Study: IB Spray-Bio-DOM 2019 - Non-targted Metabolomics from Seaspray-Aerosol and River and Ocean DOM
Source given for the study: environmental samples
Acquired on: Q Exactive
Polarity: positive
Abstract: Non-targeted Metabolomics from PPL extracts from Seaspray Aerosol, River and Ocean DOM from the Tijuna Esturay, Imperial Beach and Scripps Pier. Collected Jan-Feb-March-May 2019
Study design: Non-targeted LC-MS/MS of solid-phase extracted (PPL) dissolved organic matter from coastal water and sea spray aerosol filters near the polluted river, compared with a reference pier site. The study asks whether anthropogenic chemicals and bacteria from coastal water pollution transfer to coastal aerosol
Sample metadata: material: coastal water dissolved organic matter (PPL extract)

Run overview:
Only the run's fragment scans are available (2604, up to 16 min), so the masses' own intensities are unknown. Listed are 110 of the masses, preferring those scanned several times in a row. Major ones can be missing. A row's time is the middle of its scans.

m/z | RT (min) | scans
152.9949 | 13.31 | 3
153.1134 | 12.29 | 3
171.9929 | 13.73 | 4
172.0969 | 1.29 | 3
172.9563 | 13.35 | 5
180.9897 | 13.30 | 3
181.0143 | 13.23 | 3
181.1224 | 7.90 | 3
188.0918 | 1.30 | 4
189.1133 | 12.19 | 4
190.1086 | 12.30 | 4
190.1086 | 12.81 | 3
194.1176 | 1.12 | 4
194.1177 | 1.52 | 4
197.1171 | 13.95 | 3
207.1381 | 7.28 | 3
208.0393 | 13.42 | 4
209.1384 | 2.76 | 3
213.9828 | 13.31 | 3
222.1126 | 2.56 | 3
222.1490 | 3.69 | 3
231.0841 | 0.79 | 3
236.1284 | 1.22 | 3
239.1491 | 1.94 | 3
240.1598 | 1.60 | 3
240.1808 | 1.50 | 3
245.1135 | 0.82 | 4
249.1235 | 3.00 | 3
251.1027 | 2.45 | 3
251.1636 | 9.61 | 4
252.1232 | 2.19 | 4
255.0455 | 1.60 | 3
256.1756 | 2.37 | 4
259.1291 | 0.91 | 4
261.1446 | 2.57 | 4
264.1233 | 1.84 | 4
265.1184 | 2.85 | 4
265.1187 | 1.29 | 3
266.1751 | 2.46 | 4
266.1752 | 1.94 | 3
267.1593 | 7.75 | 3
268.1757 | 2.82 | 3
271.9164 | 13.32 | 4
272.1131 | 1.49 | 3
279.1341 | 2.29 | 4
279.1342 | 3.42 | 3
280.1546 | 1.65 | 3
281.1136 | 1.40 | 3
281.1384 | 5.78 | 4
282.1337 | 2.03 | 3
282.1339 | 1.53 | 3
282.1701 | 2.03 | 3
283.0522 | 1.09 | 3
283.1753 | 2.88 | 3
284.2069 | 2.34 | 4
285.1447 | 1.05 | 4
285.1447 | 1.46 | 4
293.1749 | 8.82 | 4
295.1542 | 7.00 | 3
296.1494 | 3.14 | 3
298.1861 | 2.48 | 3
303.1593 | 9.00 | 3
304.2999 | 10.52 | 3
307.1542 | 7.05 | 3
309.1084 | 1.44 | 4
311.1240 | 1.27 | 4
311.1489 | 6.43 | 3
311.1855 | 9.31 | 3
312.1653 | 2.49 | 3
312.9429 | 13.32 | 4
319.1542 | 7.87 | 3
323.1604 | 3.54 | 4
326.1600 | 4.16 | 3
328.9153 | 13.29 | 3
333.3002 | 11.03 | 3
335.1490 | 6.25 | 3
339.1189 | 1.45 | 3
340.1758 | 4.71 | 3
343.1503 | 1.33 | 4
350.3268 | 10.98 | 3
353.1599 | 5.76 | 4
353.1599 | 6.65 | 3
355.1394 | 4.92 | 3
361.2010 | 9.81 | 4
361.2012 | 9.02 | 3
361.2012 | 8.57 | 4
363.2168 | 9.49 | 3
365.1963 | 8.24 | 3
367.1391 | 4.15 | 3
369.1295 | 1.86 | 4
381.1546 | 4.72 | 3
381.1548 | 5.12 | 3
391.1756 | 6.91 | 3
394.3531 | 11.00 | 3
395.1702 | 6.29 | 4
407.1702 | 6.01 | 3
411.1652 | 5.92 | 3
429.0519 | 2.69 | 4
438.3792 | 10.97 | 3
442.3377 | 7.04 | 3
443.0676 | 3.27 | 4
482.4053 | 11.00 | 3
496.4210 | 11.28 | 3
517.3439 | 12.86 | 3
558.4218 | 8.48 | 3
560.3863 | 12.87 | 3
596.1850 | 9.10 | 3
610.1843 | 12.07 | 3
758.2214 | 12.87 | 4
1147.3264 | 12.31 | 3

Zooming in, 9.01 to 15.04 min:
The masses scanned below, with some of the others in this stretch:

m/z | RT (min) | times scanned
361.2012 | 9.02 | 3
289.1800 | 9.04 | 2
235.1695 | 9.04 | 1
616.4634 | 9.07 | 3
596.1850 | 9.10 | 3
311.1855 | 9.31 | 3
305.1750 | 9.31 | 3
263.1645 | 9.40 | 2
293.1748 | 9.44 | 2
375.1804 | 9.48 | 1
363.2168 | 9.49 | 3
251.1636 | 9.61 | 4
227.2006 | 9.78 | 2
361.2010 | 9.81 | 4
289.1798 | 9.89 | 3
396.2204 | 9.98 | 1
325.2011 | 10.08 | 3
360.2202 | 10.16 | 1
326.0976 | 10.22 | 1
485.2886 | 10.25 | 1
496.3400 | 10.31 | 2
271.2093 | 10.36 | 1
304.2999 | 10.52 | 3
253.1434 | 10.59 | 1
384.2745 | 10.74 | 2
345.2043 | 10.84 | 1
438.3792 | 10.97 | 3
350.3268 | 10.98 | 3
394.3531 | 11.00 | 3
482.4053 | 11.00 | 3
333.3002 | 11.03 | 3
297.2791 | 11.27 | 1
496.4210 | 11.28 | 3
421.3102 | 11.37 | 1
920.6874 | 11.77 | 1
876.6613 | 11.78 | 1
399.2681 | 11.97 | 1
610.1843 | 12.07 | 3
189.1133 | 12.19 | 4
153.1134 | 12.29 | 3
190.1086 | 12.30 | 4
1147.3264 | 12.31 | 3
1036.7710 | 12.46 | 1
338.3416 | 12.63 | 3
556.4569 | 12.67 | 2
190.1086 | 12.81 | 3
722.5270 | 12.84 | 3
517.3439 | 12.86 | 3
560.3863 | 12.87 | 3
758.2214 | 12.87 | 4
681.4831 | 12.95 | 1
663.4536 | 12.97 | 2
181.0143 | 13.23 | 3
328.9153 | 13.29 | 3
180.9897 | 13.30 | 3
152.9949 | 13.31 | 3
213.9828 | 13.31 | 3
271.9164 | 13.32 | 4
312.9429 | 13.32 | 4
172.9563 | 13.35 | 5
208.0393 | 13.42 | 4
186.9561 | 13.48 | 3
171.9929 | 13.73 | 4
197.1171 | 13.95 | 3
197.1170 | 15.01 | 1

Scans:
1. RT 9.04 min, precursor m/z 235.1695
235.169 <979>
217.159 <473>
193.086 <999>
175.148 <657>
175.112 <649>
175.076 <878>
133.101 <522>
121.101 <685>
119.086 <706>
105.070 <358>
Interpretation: Ion formula C15H23O2+; adduct and structure open. Confidence 1.00.
Fragment ions: 235.169 C15H23O2+ (precursor); 217.159 C15H21O+ loss of H2O; 175.148 C13H19+ loss of C2H4O2; 175.112 C12H15O+ loss of C3H8O; 133.101 C10H13+; 121.101 C9H13+; 119.086 C9H11+; 105.070 C8H9+

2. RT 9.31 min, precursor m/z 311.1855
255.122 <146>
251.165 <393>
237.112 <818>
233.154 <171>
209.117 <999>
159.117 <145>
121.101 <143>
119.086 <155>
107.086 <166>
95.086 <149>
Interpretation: Ion formula C17H27O5+; adduct and structure open. Confidence 1.00.
Fragment ions: 255.122 C13H19O5+ loss of C4H8; 251.165 C15H23O3+ loss of C2H4O2; 237.112 C13H17O4+ loss of C4H10O; 233.154 C15H21O2+ loss of C2H6O3; 209.117 C12H17O3+; 159.117 C12H15+; 121.101 C9H13+; 119.086 C9H11+; 107.086 C8H11+; 95.086 C7H11+

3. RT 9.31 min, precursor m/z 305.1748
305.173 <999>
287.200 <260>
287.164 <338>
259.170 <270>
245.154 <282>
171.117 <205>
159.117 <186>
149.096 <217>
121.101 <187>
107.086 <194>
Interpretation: Ion formula C18H25O4+; adduct and structure open. Confidence 0.99.
Fragment ions: 305.173 C18H25O4+ (precursor); 287.164 C18H23O3+ loss of H2O; 259.170 C17H23O2+ loss of CH2O2; 245.154 C16H21O2+ loss of C2H4O2; 171.117 C13H15+; 159.117 C12H15+; 149.096 C10H13O+; 121.101 C9H13+; 107.086 C8H11+

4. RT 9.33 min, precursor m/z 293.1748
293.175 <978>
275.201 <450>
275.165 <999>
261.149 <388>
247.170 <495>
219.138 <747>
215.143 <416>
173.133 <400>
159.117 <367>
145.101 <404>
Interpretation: Ion formula C17H25O4+; adduct and structure open. Confidence 1.00.
Fragment ions: 293.175 C17H25O4+ (precursor); 275.165 C17H23O3+ loss of H2O; 261.149 C16H21O3+ loss of CH4O; 247.170 C16H23O2+ loss of CH2O2; 219.138 C14H19O2+ loss of C3H6O2; 215.143 C15H19O+ loss of C2H6O3; 173.133 C13H17+; 159.117 C12H15+; 145.101 C11H13+

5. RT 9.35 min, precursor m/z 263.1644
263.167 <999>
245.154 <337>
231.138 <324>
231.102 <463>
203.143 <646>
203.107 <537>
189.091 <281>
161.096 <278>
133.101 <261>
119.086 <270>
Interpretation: Mass differences fit H2O to 245.154, CH4O to 231.138, C2H4O2 to 203.143. Low-mass fragments fit 133.101 C10H13+, 119.086 C9H11+.

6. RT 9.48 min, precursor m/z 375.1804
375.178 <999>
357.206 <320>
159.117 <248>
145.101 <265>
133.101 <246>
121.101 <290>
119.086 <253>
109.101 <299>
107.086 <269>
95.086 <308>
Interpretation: Ion formula probably C21H27O6+. Confidence 0.65.
Fragment ions: 375.178 C21H27O6+ (precursor); 159.117 C12H15+; 145.101 C11H13+; 133.101 C10H13+; 121.101 C9H13+; 119.086 C9H11+; 109.101 C8H13+; 107.086 C8H11+; 95.086 C7H11+

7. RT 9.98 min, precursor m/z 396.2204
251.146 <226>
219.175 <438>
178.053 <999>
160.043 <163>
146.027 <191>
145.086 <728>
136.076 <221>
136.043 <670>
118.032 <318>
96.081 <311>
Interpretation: Likely formula C21H33NO4S ([M+H]+, ion C21H34NO4S+). Confidence 0.87.
Fragment ions: 251.146 C15H23OS+; 219.175 C15H23O+; 178.053 C6H12NO3S+; 160.043 C6H10NO2S+; 146.027 C5H8NO2S+; 145.086 C7H13O3+; 136.076 C8H10NO+; 136.043 C4H10NO2S+; 118.032 C4H8NOS+; 96.081 C6H10N+

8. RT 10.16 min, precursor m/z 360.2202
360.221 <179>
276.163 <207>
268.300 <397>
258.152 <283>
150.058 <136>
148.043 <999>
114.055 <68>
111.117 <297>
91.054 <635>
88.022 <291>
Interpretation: Likely formula C18H33NO4S ([M+H]+, ion C18H34NO4S+). Confidence 0.82.
Fragment ions: 360.221 C18H34NO4S+ (precursor); 276.163 C13H26NO3S+ loss of C5H8O; 258.152 C13H24NO2S+; 150.058 C5H12NO2S+; 148.043 C5H10NO2S+; 114.055 C5H8NO2+; 111.117 C8H15+; 91.054 C7H7+; 88.022 C3H6NS+

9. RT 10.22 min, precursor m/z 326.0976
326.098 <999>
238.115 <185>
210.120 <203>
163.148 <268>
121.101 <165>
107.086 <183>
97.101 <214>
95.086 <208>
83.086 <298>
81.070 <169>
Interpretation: Low-mass fragments fit 121.101 C9H13+, 107.086 C8H11+, 97.101 C7H13+, 95.086 C7H11+, 83.086 C6H11+, 81.070 C6H9+.

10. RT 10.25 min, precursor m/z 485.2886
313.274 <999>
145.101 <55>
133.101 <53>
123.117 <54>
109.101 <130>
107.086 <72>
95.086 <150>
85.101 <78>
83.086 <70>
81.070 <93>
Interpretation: Likely the lipid LPG 16:0 (C22H45O9P, [M+H]+). Confidence 0.83.
Fragment ions: 313.274 C19H37O3+; 145.101 C11H13+; 133.101 C10H13+; 123.117 C9H15+; 109.101 C8H13+; 107.086 C8H11+; 95.086 C7H11+; 85.101 C6H13+; 83.086 C6H11+; 81.070 C6H9+

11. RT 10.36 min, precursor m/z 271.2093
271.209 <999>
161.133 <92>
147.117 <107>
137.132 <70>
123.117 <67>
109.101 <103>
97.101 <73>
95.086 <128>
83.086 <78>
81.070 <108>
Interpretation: Likely formula C16H30OS ([M+H]+, ion C16H31OS+). A better scan would help confirm this. Confidence 0.79.
Fragment ions: 271.209 C16H31OS+ (precursor); 147.117 C11H15+; 137.132 C10H17+; 123.117 C9H15+; 109.101 C8H13+; 97.101 C7H13+; 95.086 C7H11+; 83.086 C6H11+; 81.070 C6H9+

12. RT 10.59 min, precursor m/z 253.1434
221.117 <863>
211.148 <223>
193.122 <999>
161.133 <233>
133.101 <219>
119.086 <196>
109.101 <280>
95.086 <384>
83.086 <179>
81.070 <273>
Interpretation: Likely formula C14H20O4 ([M+H]+, ion C14H21O4+). Confidence 0.79.
Fragment ions: 221.117 C13H17O3+ loss of CH4O; 193.122 C12H17O2+ loss of C2H4O2; 161.133 C12H17+ loss of C2H4O4; 133.101 C10H13+; 119.086 C9H11+; 109.101 C8H13+; 95.086 C7H11+; 83.086 C6H11+; 81.070 C6H9+

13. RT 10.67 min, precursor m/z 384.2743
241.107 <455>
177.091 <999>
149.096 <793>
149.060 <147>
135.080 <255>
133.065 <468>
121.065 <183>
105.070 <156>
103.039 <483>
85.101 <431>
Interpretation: Likely formula C21H34O5 ([M+NH4]+, ion C21H38NO5+). Confidence 0.89.
Fragment ions: 241.107 C12H17O5+; 177.091 C11H13O2+; 149.096 C10H13O+; 149.060 C9H9O2+; 135.080 C9H11O+; 133.065 C9H9O+; 121.065 C8H9O+; 105.070 C8H9+; 103.039 C4H7O3+; 85.101 C6H13+

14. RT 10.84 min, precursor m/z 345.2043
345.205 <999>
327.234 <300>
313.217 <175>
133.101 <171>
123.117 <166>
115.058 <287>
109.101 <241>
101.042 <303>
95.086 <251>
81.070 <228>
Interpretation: Low-mass fragments fit 133.101 C10H13+, 123.117 C9H15+, 109.101 C8H13+, 95.086 C7H11+, 81.070 C6H9+.

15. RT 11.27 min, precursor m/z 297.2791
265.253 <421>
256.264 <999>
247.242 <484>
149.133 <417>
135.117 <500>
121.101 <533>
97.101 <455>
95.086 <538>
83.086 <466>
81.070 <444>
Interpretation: Ion formula C19H37O2+; adduct and structure open. Confidence 1.00. Likely class: Fatty Acyls.
Fragment ions: 265.253 C18H33O+ loss of CH4O; 247.242 C18H31+; 149.133 C11H17+; 135.117 C10H15+; 121.101 C9H13+; 97.101 C7H13+; 95.086 C7H11+; 83.086 C6H11+; 81.070 C6H9+

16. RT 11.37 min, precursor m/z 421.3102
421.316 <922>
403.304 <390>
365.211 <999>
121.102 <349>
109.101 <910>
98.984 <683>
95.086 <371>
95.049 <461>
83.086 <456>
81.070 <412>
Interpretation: Ion formula probably C29H41O2+. This ion alone may not settle the call. Confidence 0.78.
Fragment ions: 121.102 C9H13+; 109.101 C8H13+; 95.086 C7H11+; 95.049 C6H7O+; 83.086 C6H11+; 81.070 C6H9+

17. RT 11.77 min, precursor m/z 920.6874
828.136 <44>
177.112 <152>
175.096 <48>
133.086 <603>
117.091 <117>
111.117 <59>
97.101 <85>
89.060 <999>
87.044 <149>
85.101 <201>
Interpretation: Tentatively CCCCCCCCCCCCCCCCOCCOCCOCCOCCOCCOCCOCCOCCOCCOCCOCCOCCOCCOCCOCCO or a related isomer (C46H94O16, [M+NH4]+). Confidence 0.51. Likely class: Organooxygen compounds.
Chance of each structure for C46H94O16 [M+NH4]+: CCCCCCCCCCCCCCCCOCCOCCOCCOCCOCCOCCOCCOCCOCCOCCOCCOCCOCCOCCOCCO (0.37); other (0.63)
Fragment ions: 177.112 C8H17O4+; 175.096 C8H15O4+; 133.086 C6H13O3+; 117.091 C6H13O2+; 111.117 C8H15+; 97.101 C7H13+; 89.060 C4H9O2+; 87.044 C4H7O2+; 85.101 C6H13+

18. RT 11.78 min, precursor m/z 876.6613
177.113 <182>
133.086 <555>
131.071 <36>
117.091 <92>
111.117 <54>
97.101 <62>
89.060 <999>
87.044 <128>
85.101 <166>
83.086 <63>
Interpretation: Tentatively CCCCCCCCCCCCCCCCOCCOCCOCCOCCOCCOCCOCCOCCOCCOCCOCCOCCOCCOCCO or a related isomer (C44H90O15, [M+NH4]+). Confidence 0.52. Likely class: Organooxygen compounds.
Chance of each structure for C44H90O15 [M+NH4]+: CCCCCCCCCCCCCCCCOCCOCCOCCOCCOCCOCCOCCOCCOCCOCCOCCOCCOCCOCCO (0.43); other (0.57)
Fragment ions: 177.113 C8H17O4+; 133.086 C6H13O3+; 117.091 C6H13O2+; 111.117 C8H15+; 97.101 C7H13+; 89.060 C4H9O2+; 87.044 C4H7O2+; 85.101 C6H13+; 83.086 C6H11+

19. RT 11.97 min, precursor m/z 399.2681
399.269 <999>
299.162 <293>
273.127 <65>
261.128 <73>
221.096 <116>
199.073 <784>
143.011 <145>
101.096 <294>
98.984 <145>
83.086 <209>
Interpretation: Low-mass fragments fit 101.096 C6H13O+, 83.086 C6H11+.

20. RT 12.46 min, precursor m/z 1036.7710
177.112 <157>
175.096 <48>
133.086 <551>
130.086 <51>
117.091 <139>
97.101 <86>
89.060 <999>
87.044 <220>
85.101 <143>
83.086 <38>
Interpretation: Likely formula C52H106O18 ([M+NH4]+, ion C52H110NO18+). Confidence 0.84.
Chance of each structure for C52H106O18 [M+NH4]+: CCCCCCCCCCCCCCCCCCOCCOCCOCCOCCOCCOCCOCCOCCOCCOCCOCCOCCOCCOCCOCCOCCOCCO (0.48); other (0.52)
Fragment ions: 177.112 C8H17O4+; 175.096 C8H15O4+; 133.086 C6H13O3+; 117.091 C6H13O2+; 97.101 C7H13+; 89.060 C4H9O2+; 87.044 C4H7O2+; 85.101 C6H13+

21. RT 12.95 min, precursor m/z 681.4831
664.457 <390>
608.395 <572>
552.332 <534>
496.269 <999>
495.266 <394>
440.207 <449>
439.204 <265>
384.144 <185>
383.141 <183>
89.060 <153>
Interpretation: Ion formula probably C42H67NO4P+. The selected precursor is its M+1 isotope peak.

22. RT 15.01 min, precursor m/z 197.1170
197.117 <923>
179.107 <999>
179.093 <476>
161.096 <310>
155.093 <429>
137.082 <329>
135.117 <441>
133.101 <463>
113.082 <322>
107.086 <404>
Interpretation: Likely Loliolide, CC1(C)CC(O)CC2(C)OC(=O)C=C12 or a close isomer (C11H16O3, [M+H]+). Confidence 0.76. Likely class: Benzofurans.
Chance of each structure for C11H16O3 [M+H]+: Loliolide, CC1(C)CC(O)CC2(C)OC(=O)C=C12 (0.40); other (0.60)
Fragment ions: 197.117 C11H17O3+ (precursor); 179.107 C11H15O2+ loss of H2O; 161.096 C11H13O+ loss of 2 H2O; 135.117 C10H15+ loss of CH2O3; 133.101 C10H13+ loss of CH2O2 + H2O; 107.086 C8H11+ loss of C3H6O3

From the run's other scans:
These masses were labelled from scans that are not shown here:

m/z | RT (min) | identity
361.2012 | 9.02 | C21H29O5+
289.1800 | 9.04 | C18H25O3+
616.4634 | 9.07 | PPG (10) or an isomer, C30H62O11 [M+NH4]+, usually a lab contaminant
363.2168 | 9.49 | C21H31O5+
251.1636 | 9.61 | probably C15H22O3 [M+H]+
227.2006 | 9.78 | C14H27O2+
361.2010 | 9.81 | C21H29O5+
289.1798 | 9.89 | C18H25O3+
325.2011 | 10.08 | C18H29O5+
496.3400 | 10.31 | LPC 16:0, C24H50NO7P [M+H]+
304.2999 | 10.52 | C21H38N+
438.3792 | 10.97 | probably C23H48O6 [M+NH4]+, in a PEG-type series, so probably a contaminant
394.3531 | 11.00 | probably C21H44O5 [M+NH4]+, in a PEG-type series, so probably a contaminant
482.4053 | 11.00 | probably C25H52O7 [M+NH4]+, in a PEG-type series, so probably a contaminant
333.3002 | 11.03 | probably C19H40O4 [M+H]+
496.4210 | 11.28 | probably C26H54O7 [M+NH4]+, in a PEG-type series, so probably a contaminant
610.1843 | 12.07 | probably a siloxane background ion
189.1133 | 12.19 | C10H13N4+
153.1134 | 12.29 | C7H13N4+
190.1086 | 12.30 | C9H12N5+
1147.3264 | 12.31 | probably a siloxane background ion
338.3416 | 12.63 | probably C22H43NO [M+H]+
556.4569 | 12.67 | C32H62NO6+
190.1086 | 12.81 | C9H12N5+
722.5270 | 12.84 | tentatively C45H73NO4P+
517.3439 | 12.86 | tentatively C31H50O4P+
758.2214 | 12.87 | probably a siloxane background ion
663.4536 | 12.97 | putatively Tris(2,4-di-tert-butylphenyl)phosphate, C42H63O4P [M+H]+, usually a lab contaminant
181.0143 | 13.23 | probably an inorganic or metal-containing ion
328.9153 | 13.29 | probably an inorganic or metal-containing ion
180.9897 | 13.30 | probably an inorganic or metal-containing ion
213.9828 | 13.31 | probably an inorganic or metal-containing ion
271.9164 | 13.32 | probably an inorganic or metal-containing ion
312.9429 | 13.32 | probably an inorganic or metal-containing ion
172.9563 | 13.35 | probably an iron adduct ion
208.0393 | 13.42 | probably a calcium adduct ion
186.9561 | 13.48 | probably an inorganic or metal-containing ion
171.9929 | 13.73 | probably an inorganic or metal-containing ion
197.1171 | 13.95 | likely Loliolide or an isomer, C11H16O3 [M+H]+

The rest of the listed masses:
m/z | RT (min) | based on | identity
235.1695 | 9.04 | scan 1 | C15H23O2+
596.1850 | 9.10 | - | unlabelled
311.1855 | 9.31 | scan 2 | C17H27O5+
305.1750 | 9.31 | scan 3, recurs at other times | C18H25O4+ (perhaps background, or a peak's tail)
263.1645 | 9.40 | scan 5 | unlabelled
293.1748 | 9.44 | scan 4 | C17H25O4+
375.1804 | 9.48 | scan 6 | tentatively C21H27O6+
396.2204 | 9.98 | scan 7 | probably C21H33NO4S [M+H]+
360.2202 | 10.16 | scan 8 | probably C18H33NO4S [M+H]+
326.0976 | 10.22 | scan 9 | unlabelled
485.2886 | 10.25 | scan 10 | likely LPG 16:0, C22H45O9P [M+H]+
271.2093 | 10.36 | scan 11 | probably C16H30OS [M+H]+
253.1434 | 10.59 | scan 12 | probably C14H20O4 [M+H]+
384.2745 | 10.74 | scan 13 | probably C21H34O5 [M+NH4]+
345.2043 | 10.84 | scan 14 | unlabelled
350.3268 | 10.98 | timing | probably [M+NH4]+ of the molecule that gives 333.3002 (C19H40O4)
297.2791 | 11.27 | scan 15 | C19H37O2+
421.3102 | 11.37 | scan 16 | tentatively C29H41O2+
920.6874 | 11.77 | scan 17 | tentatively CCCCCCCCCCCCCCCCOCCOCCOCCOCCOCCOCCOCCOCCOCCOCCOCCOCCOCCOCCOCCO or an isomer, C46H94O16 [M+NH4]+, usually a lab contaminant
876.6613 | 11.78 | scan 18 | tentatively CCCCCCCCCCCCCCCCOCCOCCOCCOCCOCCOCCOCCOCCOCCOCCOCCOCCOCCOCCO or an isomer, C44H90O15 [M+NH4]+, usually a lab contaminant
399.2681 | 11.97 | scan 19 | unlabelled
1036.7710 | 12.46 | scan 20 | probably C52H106O18 [M+NH4]+
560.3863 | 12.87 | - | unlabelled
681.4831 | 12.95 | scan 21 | perhaps an isotope peak of C42H67NO4P+
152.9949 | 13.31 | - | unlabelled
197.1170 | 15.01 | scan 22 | likely Loliolide or an isomer, C11H16O3 [M+H]+

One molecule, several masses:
- At 11.03 min, 2 masses probably come from one molecule, C19H40O4: 333.3002 [M+H]+ and 350.3268 [M+NH4]+.